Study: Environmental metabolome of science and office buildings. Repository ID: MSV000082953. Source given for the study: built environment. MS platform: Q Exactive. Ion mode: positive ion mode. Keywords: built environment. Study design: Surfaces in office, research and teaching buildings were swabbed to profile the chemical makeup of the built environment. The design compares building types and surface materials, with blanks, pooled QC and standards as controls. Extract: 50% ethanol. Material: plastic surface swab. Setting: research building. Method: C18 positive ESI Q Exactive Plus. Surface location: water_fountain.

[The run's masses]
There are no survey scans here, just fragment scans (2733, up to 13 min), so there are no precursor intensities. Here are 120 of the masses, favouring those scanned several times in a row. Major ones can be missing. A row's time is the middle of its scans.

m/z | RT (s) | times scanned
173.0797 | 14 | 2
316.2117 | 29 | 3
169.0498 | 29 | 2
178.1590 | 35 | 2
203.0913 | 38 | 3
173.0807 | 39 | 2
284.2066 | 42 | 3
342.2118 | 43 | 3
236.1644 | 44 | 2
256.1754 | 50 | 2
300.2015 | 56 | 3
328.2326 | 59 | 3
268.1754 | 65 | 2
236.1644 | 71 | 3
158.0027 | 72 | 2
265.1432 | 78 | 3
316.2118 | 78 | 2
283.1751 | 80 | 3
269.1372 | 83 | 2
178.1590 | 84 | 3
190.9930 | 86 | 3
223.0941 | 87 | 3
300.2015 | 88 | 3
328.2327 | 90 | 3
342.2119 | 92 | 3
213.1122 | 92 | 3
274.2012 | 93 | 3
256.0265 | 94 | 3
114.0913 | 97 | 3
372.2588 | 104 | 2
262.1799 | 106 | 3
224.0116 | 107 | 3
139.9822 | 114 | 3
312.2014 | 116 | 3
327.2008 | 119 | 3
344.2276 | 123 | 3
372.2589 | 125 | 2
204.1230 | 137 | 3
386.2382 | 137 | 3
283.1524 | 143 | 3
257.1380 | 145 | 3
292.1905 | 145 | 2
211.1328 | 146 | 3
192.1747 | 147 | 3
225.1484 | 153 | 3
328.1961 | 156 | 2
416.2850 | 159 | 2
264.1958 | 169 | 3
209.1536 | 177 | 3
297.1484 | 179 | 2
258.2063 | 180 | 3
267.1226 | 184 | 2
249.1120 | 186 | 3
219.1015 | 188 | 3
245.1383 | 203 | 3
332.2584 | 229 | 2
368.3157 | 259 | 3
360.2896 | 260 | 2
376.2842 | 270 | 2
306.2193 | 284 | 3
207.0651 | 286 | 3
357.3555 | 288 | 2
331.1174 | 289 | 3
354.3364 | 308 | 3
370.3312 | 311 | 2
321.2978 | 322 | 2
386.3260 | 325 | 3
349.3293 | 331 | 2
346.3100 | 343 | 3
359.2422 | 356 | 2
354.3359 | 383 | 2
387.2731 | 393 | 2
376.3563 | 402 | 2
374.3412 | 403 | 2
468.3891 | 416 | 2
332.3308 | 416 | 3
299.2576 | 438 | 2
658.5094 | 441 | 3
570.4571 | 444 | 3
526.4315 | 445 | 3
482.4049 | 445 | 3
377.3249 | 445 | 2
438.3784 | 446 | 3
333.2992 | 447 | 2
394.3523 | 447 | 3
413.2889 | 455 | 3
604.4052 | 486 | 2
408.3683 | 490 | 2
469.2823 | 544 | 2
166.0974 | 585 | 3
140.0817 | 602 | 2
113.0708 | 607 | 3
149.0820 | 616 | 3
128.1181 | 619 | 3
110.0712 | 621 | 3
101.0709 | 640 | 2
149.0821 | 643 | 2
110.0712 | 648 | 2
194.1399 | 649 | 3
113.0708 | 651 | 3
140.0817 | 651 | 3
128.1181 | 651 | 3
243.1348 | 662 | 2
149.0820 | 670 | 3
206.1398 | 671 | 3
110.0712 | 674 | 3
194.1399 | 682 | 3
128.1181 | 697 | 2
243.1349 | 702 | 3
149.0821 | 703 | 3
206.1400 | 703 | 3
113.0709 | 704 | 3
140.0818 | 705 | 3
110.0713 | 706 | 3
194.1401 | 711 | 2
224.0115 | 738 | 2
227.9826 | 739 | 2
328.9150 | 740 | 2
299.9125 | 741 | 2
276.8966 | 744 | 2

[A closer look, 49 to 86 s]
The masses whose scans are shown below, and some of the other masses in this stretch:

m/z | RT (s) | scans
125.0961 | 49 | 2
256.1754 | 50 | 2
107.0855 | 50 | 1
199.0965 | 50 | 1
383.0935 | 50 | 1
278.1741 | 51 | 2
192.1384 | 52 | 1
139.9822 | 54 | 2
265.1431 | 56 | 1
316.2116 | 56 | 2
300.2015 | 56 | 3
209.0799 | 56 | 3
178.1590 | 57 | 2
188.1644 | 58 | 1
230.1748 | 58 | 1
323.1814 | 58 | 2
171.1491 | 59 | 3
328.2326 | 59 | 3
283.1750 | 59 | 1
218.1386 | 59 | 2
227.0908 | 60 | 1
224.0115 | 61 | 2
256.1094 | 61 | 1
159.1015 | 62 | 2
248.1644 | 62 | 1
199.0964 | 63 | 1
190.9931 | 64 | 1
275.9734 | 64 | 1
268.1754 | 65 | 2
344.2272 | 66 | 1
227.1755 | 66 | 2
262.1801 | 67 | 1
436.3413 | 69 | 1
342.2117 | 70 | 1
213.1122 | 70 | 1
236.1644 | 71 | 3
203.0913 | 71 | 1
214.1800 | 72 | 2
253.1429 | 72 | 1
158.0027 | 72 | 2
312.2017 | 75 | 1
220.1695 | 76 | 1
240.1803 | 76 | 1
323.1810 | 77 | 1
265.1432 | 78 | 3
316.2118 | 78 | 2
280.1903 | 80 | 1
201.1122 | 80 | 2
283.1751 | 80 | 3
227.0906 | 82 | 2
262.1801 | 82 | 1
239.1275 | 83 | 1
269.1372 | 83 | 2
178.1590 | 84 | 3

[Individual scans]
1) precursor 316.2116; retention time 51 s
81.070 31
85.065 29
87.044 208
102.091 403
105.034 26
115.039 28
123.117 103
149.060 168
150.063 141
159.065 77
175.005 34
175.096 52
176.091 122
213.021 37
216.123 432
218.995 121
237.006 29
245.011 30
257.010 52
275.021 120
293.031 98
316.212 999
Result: C16H30NO5+; most likely C16H29NO5 as [M+H]+. No structure assigned. Estimated probability 0.96.
Ranked candidates for C16H29NO5 [M+H]+:
- COC(=O)CCC(=O)OCCN1C(C)(C)CC(O)CC1(C)C 49%
- C=C(CC(=O)OC)OOCCN1C(C)(C)CC(O)CC1(C)C 6%
- COC(=O)CCC(=O)OCCN1C(C)(C)CCC(O)C1(C)C 3%
- something else 42%
Assigned peaks:
- 81.070 = C6H9+
- 85.065 = C5H9O+
- 87.044 = C4H7O2+
- 102.091 = C5H12NO+
- 105.034 = C7H5O+
- 115.039 = C5H7O3+
- 123.117 = C9H15+
- 149.060 = C9H9O2+
- 159.065 = C7H11O4+
- 175.096 = C8H15O4+
- 176.091 = C7H14NO4+
- 216.123 = C10H18NO4+
- 316.212 = C16H30NO5+ precursor

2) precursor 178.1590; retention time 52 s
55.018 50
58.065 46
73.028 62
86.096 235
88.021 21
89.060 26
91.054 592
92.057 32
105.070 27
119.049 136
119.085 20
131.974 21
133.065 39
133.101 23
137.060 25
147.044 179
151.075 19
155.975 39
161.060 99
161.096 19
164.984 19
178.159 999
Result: C12H20N+; most likely C12H20N as [M]+. No structure assigned. Estimated probability 0.82.
Ranked candidates for C12H20N [M]+:
- benzyl-dimethyl-propylazanium, CCC[N+](C)(C)Cc1ccccc1 43%
- benzyl-diethyl-methylazanium, CC[N+](C)(CC)Cc1ccccc1 3%
- something else 54%
Assigned peaks:
- 58.065 = C3H8N+
- 86.096 = C5H12N+ (C7H8 lost)
- 91.054 = C7H7+ (C5H13N lost)
- 105.070 = C8H9+ (C4H11N lost)
- 178.159 = C12H20N+ precursor

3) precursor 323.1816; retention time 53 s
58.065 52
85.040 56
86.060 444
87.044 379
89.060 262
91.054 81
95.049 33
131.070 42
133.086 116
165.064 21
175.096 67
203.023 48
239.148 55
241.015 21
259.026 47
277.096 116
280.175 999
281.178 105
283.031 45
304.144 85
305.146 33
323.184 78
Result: Precursor loses HNCO to 280.175. Small ions: 133.086 C6H13O3+, 91.054 C7H7+, 89.060 C4H9O2+, 87.044 C4H7O2+, 86.060 C4H8NO+, 85.040 C3H5N2O+, 58.065 C3H8N+. Commonly read as 89.060 (polyethylene glycol unit), though other structures fit. Tentative formulas, best first: C13H27N2O7+ 0.18.

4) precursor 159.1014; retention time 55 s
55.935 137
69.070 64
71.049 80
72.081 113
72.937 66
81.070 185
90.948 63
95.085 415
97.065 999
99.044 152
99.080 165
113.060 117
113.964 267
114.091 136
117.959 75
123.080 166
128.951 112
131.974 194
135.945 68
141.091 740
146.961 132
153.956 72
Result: C8H15O3+; most likely C8H14O3 as [M+H]+. No structure assigned. Estimated probability 0.95.
Assigned peaks:
- 69.070 = C5H9+ (C3H6O3 lost)
- 71.049 = C4H7O+ (C4H8O2 lost)
- 81.070 = C6H9+ (C2H6O3 lost)
- 95.085 = C7H11+ (CH2O2 + H2O lost)
- 97.065 = C6H9O+ (C2H6O2 lost)
- 99.044 = C5H7O2+ (C3H8O lost)
- 99.080 = C6H11O+ (C2H4O2 lost)
- 113.060 = C6H9O2+ (C2H6O lost)
- 123.080 = C8H11O+ (2 H2O lost)
- 141.091 = C8H13O2+ (H2O lost)

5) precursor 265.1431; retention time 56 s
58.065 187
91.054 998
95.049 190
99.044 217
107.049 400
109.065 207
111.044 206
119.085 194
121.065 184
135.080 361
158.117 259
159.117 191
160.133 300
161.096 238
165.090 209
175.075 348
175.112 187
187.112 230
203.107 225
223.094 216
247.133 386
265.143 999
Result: C15H21O4+; most likely C15H20O4 as [M+H]+. No structure assigned. Estimated probability 0.94.
Assigned peaks:
- 91.054 = C7H7+
- 95.049 = C6H7O+
- 99.044 = C5H7O2+
- 107.049 = C7H7O+
- 109.065 = C7H9O+
- 111.044 = C6H7O2+
- 119.085 = C9H11+
- 121.065 = C8H9O+
- 135.080 = C9H11O+
- 159.117 = C12H15+
- 161.096 = C11H13O+
- 165.090 = C10H13O2+
- 175.075 = C11H11O2+ (C4H10O2 lost)
- 175.112 = C12H15O+ (C3H6O3 lost)
- 187.112 = C13H15O+ (C2H6O3 lost)
- 203.107 = C13H15O2+ (C2H6O2 lost)
- 247.133 = C15H19O3+ (H2O lost)
- 265.143 = C15H21O4+ precursor

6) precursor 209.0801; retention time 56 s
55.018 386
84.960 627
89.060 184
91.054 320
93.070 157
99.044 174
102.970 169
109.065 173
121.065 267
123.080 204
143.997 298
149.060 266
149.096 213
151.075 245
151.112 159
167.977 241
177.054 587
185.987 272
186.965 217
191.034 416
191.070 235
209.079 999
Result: Precursor loses H2O to 191.070, CH4O to 177.054, C2H4O2 to 149.060, C3H2O3 to 123.080. Small ions: 149.096 C10H13O+, 123.080 C8H11O+, 121.065 C8H9O+, 109.065 C7H9O+, 99.044 C5H7O2+, 93.070 C7H9+, 91.054 C7H7+, 89.060 C4H9O2+, 55.018 C3H3O+. Commonly read as 91.054 (benzyl or tropylium), 89.060 (polyethylene glycol unit), though other structures fit.

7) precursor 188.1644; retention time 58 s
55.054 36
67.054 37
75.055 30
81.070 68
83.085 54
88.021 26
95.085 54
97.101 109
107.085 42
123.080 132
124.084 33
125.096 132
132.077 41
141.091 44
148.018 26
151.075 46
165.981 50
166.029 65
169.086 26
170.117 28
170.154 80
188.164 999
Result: Tentative composition C10H22NO2+. Estimated probability 0.90.
Assigned peaks:
- 55.054 = C4H7+
- 67.054 = C5H7+
- 81.070 = C6H9+
- 83.085 = C6H11+
- 95.085 = C7H11+
- 97.101 = C7H13+ (C3H9NO2 lost)
- 107.085 = C8H11+
- 125.096 = C8H13O+
- 170.154 = C10H20NO+ (H2O lost)
- 188.164 = C10H22NO2+ precursor

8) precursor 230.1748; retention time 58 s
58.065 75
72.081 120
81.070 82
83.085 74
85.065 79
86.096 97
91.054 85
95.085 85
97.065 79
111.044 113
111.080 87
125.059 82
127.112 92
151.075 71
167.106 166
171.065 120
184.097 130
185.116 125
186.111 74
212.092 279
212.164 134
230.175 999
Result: Composition C12H24NO3+; not identified further. Estimated probability 0.91.
Assigned peaks:
- 58.065 = C3H8N+
- 72.081 = C4H10N+
- 81.070 = C6H9+
- 83.085 = C6H11+
- 85.065 = C5H9O+
- 86.096 = C5H12N+
- 91.054 = C7H7+
- 95.085 = C7H11+
- 97.065 = C6H9O+
- 111.044 = C6H7O2+
- 111.080 = C7H11O+
- 125.059 = C7H9O2+
- 127.112 = C8H15O+
- 167.106 = C10H15O2+
- 185.116 = C10H17O3+ (C2H7N lost)
- 212.164 = C12H22NO2+ (H2O lost)
- 230.175 = C12H24NO3+ precursor

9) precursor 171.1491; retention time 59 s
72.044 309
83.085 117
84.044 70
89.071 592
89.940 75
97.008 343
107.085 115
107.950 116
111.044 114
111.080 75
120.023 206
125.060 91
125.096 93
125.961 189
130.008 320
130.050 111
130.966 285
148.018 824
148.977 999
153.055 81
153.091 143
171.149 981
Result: Tentative composition C9H19N2O+. This scan alone may not settle the call. Much of the strong signal is not assigned to this ion.

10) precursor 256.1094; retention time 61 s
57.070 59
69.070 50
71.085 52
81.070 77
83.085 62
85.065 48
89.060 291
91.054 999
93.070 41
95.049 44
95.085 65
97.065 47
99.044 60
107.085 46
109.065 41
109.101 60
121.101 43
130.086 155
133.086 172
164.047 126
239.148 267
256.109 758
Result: Small ions: 130.086 C6H12NO2+, 109.101 C8H13+, 99.044 C5H7O2+, 95.085 C7H11+, 91.054 C7H7+, 89.060 C4H9O2+, 83.085 C6H11+, 81.070 C6H9+, 71.085 C5H11+, 69.070 C5H9+, 57.070 C4H9+. Commonly read as 91.054 (benzyl or tropylium), 89.060 (polyethylene glycol unit), though other structures fit.

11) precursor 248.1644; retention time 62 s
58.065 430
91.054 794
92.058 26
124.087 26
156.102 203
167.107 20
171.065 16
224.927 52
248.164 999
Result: C15H22NO2+; most likely C15H22NO2 as [M]+. No structure assigned. Estimated probability 0.86.
Assigned peaks:
- 58.065 = C3H8N+
- 91.054 = C7H7+
- 156.102 = C8H14NO2+ (C7H8 lost)
- 248.164 = C15H22NO2+ precursor

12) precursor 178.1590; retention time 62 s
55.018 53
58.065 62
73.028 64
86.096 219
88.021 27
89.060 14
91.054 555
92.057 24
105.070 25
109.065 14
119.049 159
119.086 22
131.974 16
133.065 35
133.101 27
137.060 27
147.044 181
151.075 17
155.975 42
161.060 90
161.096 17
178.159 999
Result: C12H20N+; most likely C12H20N as [M]+. No structure assigned. Estimated probability 0.82.
Ranked candidates for C12H20N [M]+:
- benzyl-dimethyl-propylazanium, CCC[N+](C)(C)Cc1ccccc1 43%
- benzyl-diethyl-methylazanium, CC[N+](C)(CC)Cc1ccccc1 3%
- something else 54%
Assigned peaks:
- 58.065 = C3H8N+
- 86.096 = C5H12N+ (C7H8 lost)
- 91.054 = C7H7+ (C5H13N lost)
- 105.070 = C8H9+ (C4H11N lost)
- 133.101 = C10H13+ (C2H7N lost)
- 178.159 = C12H20N+ precursor

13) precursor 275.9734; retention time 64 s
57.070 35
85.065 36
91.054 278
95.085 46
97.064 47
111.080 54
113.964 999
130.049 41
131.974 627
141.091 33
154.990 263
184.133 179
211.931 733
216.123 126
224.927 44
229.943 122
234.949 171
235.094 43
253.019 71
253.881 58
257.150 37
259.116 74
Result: Reads as inorganic or metal-containing ion. Estimated probability 0.80.

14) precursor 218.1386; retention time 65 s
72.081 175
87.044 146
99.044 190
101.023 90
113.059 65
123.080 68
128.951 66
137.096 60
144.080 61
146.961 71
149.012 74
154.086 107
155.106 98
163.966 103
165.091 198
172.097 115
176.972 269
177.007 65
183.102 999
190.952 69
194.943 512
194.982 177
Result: C10H20NO4+; most likely C10H16O4 as [M+NH4]+. No structure assigned. Estimated probability 0.96.
Assigned peaks:
- 87.044 = C4H7O2+
- 99.044 = C5H7O2+
- 101.023 = C4H5O3+
- 113.059 = C6H9O2+
- 123.080 = C8H11O+
- 137.096 = C9H13O+
- 154.086 = C8H12NO2+
- 155.106 = C9H15O2+ (CH5NO2 lost)
- 165.091 = C10H13O2+ (2 H2O + NH3 lost)
- 172.097 = C8H14NO3+ (C2H6O lost)
- 183.102 = C10H15O3+ (H2O + NH3 lost)

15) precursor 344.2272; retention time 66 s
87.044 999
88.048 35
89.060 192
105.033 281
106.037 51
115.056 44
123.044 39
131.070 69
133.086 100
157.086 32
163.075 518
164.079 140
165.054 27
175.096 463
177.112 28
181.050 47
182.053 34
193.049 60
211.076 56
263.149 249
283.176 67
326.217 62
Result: [M+NH4]+ of C14H30O8, probably heptaethylene glycol, OCCOCCOCCOCCOCCOCCOCCO. Estimated probability 0.77.
Ranked candidates for C14H30O8 [M+NH4]+:
- heptaethylene glycol, OCCOCCOCCOCCOCCOCCOCCO 77%
- something else 23%
Assigned peaks:
- 87.044 = C4H7O2+
- 89.060 = C4H9O2+ (piece *CCOCCO)
- 105.033 = C7H5O+
- 131.070 = C6H11O3+
- 133.086 = C6H13O3+ (piece *CCOCCOCCO)
- 163.075 = C10H11O2+
- 175.096 = C8H15O4+
- 263.149 = C12H23O6+
- 283.176 = C12H27O7+ (piece *OCCOCCOCCOCCOCCOCCO)
- 326.217 = C14H32NO7+ (H2O lost)

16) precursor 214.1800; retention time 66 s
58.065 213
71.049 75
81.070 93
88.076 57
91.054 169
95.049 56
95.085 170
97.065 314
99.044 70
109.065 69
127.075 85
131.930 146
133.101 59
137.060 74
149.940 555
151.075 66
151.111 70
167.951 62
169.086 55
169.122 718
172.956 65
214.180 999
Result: C12H24NO2+; most likely C12H23NO2 as [M+H]+. No structure assigned. Estimated probability 0.83.
Assigned peaks:
- 58.065 = C3H8N+
- 71.049 = C4H7O+
- 81.070 = C6H9+
- 88.076 = C4H10NO+
- 91.054 = C7H7+
- 95.049 = C6H7O+
- 95.085 = C7H11+
- 97.065 = C6H9O+
- 99.044 = C5H7O2+
- 109.065 = C7H9O+
- 127.075 = C7H11O2+ (C5H13N lost)
- 133.101 = C10H13+
- 151.111 = C10H15O+
- 169.122 = C10H17O2+ (C2H7N lost)
- 214.180 = C12H24NO2+ precursor

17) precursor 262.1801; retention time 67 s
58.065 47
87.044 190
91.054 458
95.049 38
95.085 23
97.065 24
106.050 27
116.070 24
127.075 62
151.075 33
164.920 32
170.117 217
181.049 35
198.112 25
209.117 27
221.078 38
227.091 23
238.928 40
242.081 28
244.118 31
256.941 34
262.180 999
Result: Tentative composition C16H24NO2+. This ion alone may not settle the call. Estimated probability 0.54.
Assigned peaks:
- 58.065 = C3H8N+
- 87.044 = C4H7O2+
- 91.054 = C7H7+
- 95.049 = C6H7O+
- 95.085 = C7H11+
- 97.065 = C6H9O+
- 116.070 = C5H10NO2+
- 127.075 = C7H11O2+
- 151.075 = C9H11O2+
- 170.117 = C9H16NO2+ (C7H8 lost)
- 262.180 = C16H24NO2+ precursor

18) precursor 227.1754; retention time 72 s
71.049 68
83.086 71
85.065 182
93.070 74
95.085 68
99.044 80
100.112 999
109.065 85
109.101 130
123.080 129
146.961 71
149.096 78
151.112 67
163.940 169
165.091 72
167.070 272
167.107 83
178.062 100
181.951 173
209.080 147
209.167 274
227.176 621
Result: Tentative composition C12H23N2O2+. Estimated probability 0.84.
Assigned peaks:
- 71.049 = C4H7O+
- 83.086 = C6H11+
- 85.065 = C5H9O+
- 93.070 = C7H9+
- 95.085 = C7H11+
- 99.044 = C5H7O2+
- 100.112 = C6H14N+
- 109.065 = C7H9O+
- 109.101 = C8H13+
- 123.080 = C8H11O+
- 149.096 = C10H13O+
- 151.112 = C10H15O+ (C2H8N2O lost)
- 167.107 = C10H15O2+ (C2H8N2 lost)
- 227.176 = C12H23N2O2+ precursor

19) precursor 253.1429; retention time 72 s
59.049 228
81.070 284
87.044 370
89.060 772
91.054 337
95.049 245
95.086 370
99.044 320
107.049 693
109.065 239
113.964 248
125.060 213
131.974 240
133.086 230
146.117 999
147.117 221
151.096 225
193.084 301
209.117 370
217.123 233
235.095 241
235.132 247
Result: Composition C14H21O4+; not identified further. Estimated probability 0.92.
Assigned peaks:
- 59.049 = C3H7O+
- 81.070 = C6H9+
- 87.044 = C4H7O2+
- 91.054 = C7H7+
- 95.049 = C6H7O+
- 95.086 = C7H11+
- 99.044 = C5H7O2+
- 107.049 = C7H7O+
- 109.065 = C7H9O+
- 125.060 = C7H9O2+
- 147.117 = C11H15+
- 151.096 = C6H15O4+
- 209.117 = C12H17O3+ (C2H4O lost)
- 235.132 = C14H19O3+ (H2O lost)

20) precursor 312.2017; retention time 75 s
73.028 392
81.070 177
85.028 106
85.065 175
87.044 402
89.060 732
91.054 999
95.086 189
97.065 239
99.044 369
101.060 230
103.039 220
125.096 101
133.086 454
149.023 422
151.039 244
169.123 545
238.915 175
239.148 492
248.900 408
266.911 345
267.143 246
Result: C13H30NO7+; most likely C13H26O7 as [M+NH4]+. No structure assigned. Estimated probability 0.74.
Assigned peaks:
- 73.028 = C3H5O2+
- 81.070 = C6H9+
- 85.028 = C4H5O2+
- 85.065 = C5H9O+
- 87.044 = C4H7O2+
- 89.060 = C4H9O2+
- 91.054 = C7H7+
- 95.086 = C7H11+
- 97.065 = C6H9O+
- 99.044 = C5H7O2+
- 101.060 = C5H9O2+
- 103.039 = C4H7O3+
- 125.096 = C8H13O+
- 133.086 = C6H13O3+
- 151.039 = C8H7O3+
- 169.123 = C10H17O2+
- 239.148 = C10H23O6+ (C3H7NO lost)
- 267.143 = C11H23O7+ (C2H7N lost)

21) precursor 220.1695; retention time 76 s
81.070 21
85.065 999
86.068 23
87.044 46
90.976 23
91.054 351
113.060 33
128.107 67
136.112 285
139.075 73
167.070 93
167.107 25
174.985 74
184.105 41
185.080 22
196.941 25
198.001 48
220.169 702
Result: Tentative composition C14H22NO+. This spectrum alone may not be enough to confirm it. Estimated probability 0.83.
Ranked candidates:
- CC(=O)CCC[N+](C)(C)Cc1ccccc1 as [M]+ (in silico) 10%
- 5-[benzyl(ethyl)amino]pentan-2-one, CCN(CCCC(C)=O)Cc1ccccc1 as [M+H]+ 8%
- something else 82%
Assigned peaks:
- 85.065 = C5H9O+
- 91.054 = C7H7+
- 128.107 = C7H14NO+ (C7H8 lost)
- 136.112 = C9H14N+ (C5H8O lost)
- 220.169 = C14H22NO+ precursor

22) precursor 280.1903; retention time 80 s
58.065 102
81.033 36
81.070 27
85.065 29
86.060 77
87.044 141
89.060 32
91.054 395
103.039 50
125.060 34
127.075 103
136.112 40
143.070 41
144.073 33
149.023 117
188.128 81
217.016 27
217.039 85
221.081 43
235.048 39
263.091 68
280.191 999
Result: Composition C16H26NO3+; not identified further. Estimated probability 0.99.
Assigned peaks:
- 58.065 = C3H8N+
- 81.033 = C5H5O+
- 81.070 = C6H9+
- 85.065 = C5H9O+
- 86.060 = C4H8NO+
- 87.044 = C4H7O2+
- 91.054 = C7H7+
- 103.039 = C4H7O3+
- 125.060 = C7H9O2+
- 127.075 = C7H11O2+
- 136.112 = C9H14N+
- 143.070 = C7H11O3+
- 149.023 = C8H5O3+
- 188.128 = C9H18NO3+ (C7H8 lost)
- 280.191 = C16H26NO3+ precursor

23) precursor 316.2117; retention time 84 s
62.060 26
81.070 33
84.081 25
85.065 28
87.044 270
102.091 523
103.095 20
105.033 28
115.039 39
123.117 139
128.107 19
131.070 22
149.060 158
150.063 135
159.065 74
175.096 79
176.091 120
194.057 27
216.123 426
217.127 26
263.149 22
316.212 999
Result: C16H30NO5+; most likely C16H29NO5 as [M+H]+. No structure assigned. Estimated probability 0.98.
Ranked candidates for C16H29NO5 [M+H]+:
- COC(=O)CCC(=O)OCCN1C(C)(C)CC(O)CC1(C)C 49%
- C=C(CC(=O)OC)OOCCN1C(C)(C)CC(O)CC1(C)C 6%
- COC(=O)CCC(=O)OCCN1C(C)(C)CCC(O)C1(C)C 3%
- something else 42%
Assigned peaks:
- 62.060 = C2H8NO+
- 81.070 = C6H9+
- 84.081 = C5H10N+
- 85.065 = C5H9O+
- 87.044 = C4H7O2+
- 102.091 = C5H12NO+
- 105.033 = C7H5O+
- 115.039 = C5H7O3+
- 123.117 = C9H15+
- 131.070 = C6H11O3+
- 149.060 = C9H9O2+
- 159.065 = C7H11O4+
- 175.096 = C8H15O4+
- 176.091 = C7H14NO4+
- 216.123 = C10H18NO4+
- 316.212 = C16H30NO5+ precursor

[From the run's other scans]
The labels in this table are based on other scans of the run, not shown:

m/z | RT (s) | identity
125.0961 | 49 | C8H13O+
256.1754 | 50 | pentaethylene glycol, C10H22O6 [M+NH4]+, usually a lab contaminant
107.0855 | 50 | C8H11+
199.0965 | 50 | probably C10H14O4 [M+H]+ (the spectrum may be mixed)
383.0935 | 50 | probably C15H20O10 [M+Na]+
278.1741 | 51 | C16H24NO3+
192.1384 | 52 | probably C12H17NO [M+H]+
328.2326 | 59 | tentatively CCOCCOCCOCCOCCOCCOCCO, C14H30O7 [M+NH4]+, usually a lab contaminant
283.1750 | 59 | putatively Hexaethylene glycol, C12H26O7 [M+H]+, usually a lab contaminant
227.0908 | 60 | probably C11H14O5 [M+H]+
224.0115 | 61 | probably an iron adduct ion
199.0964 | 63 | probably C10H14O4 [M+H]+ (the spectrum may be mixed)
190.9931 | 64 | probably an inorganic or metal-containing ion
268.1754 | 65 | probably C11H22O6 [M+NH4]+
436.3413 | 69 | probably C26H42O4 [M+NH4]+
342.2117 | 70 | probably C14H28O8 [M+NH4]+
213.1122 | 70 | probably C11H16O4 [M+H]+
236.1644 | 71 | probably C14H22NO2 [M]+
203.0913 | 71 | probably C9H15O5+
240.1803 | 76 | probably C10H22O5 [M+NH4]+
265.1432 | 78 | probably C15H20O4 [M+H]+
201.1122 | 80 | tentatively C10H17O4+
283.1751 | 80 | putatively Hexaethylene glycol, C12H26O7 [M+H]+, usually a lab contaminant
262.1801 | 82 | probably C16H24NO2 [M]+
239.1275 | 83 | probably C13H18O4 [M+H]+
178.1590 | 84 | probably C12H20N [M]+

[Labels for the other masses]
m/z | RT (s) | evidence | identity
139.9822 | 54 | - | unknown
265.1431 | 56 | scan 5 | probably C15H20O4 [M+H]+
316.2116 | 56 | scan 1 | probably C16H29NO5 [M+H]+
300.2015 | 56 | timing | probably [M+NH4]+ of the molecule that gives 283.1750 (putatively Hexaethylene glycol), usually a lab contaminant
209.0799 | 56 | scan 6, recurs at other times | unknown (perhaps background, or a peak's tail)
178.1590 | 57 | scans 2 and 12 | probably C12H20N [M]+
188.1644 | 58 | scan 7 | tentatively C10H22NO2+
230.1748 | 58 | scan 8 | C12H24NO3+
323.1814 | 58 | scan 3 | unknown
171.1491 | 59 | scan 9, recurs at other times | tentatively C9H19N2O+ (the spectrum may be mixed) (perhaps background, or a peak's tail)
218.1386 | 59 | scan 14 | probably C10H16O4 [M+NH4]+
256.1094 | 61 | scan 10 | unknown
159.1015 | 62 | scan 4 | probably C8H14O3 [M+H]+
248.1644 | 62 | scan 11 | probably C15H22NO2 [M]+
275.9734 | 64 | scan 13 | probably an inorganic or metal-containing ion
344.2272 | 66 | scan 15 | likely heptaethylene glycol, C14H30O8 [M+NH4]+, usually a lab contaminant
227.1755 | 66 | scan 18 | tentatively C12H23N2O2+
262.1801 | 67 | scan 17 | tentatively C16H24NO2+
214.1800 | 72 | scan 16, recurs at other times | probably C12H23NO2 [M+H]+ (perhaps background, or a peak's tail)
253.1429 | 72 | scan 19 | C14H21O4+
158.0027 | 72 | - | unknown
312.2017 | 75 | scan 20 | probably C13H26O7 [M+NH4]+
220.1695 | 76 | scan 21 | tentatively C14H22NO+
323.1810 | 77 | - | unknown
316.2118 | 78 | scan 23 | probably C16H29NO5 [M+H]+
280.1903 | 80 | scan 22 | C16H26NO3+
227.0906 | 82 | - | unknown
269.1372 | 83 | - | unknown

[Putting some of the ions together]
- At 59 s, 2 masses probably come from one molecule, putatively Hexaethylene glycol (C12H26O7), usually a lab contaminant: 283.1750 [M+H]+ and 300.2015 [M+NH4]+.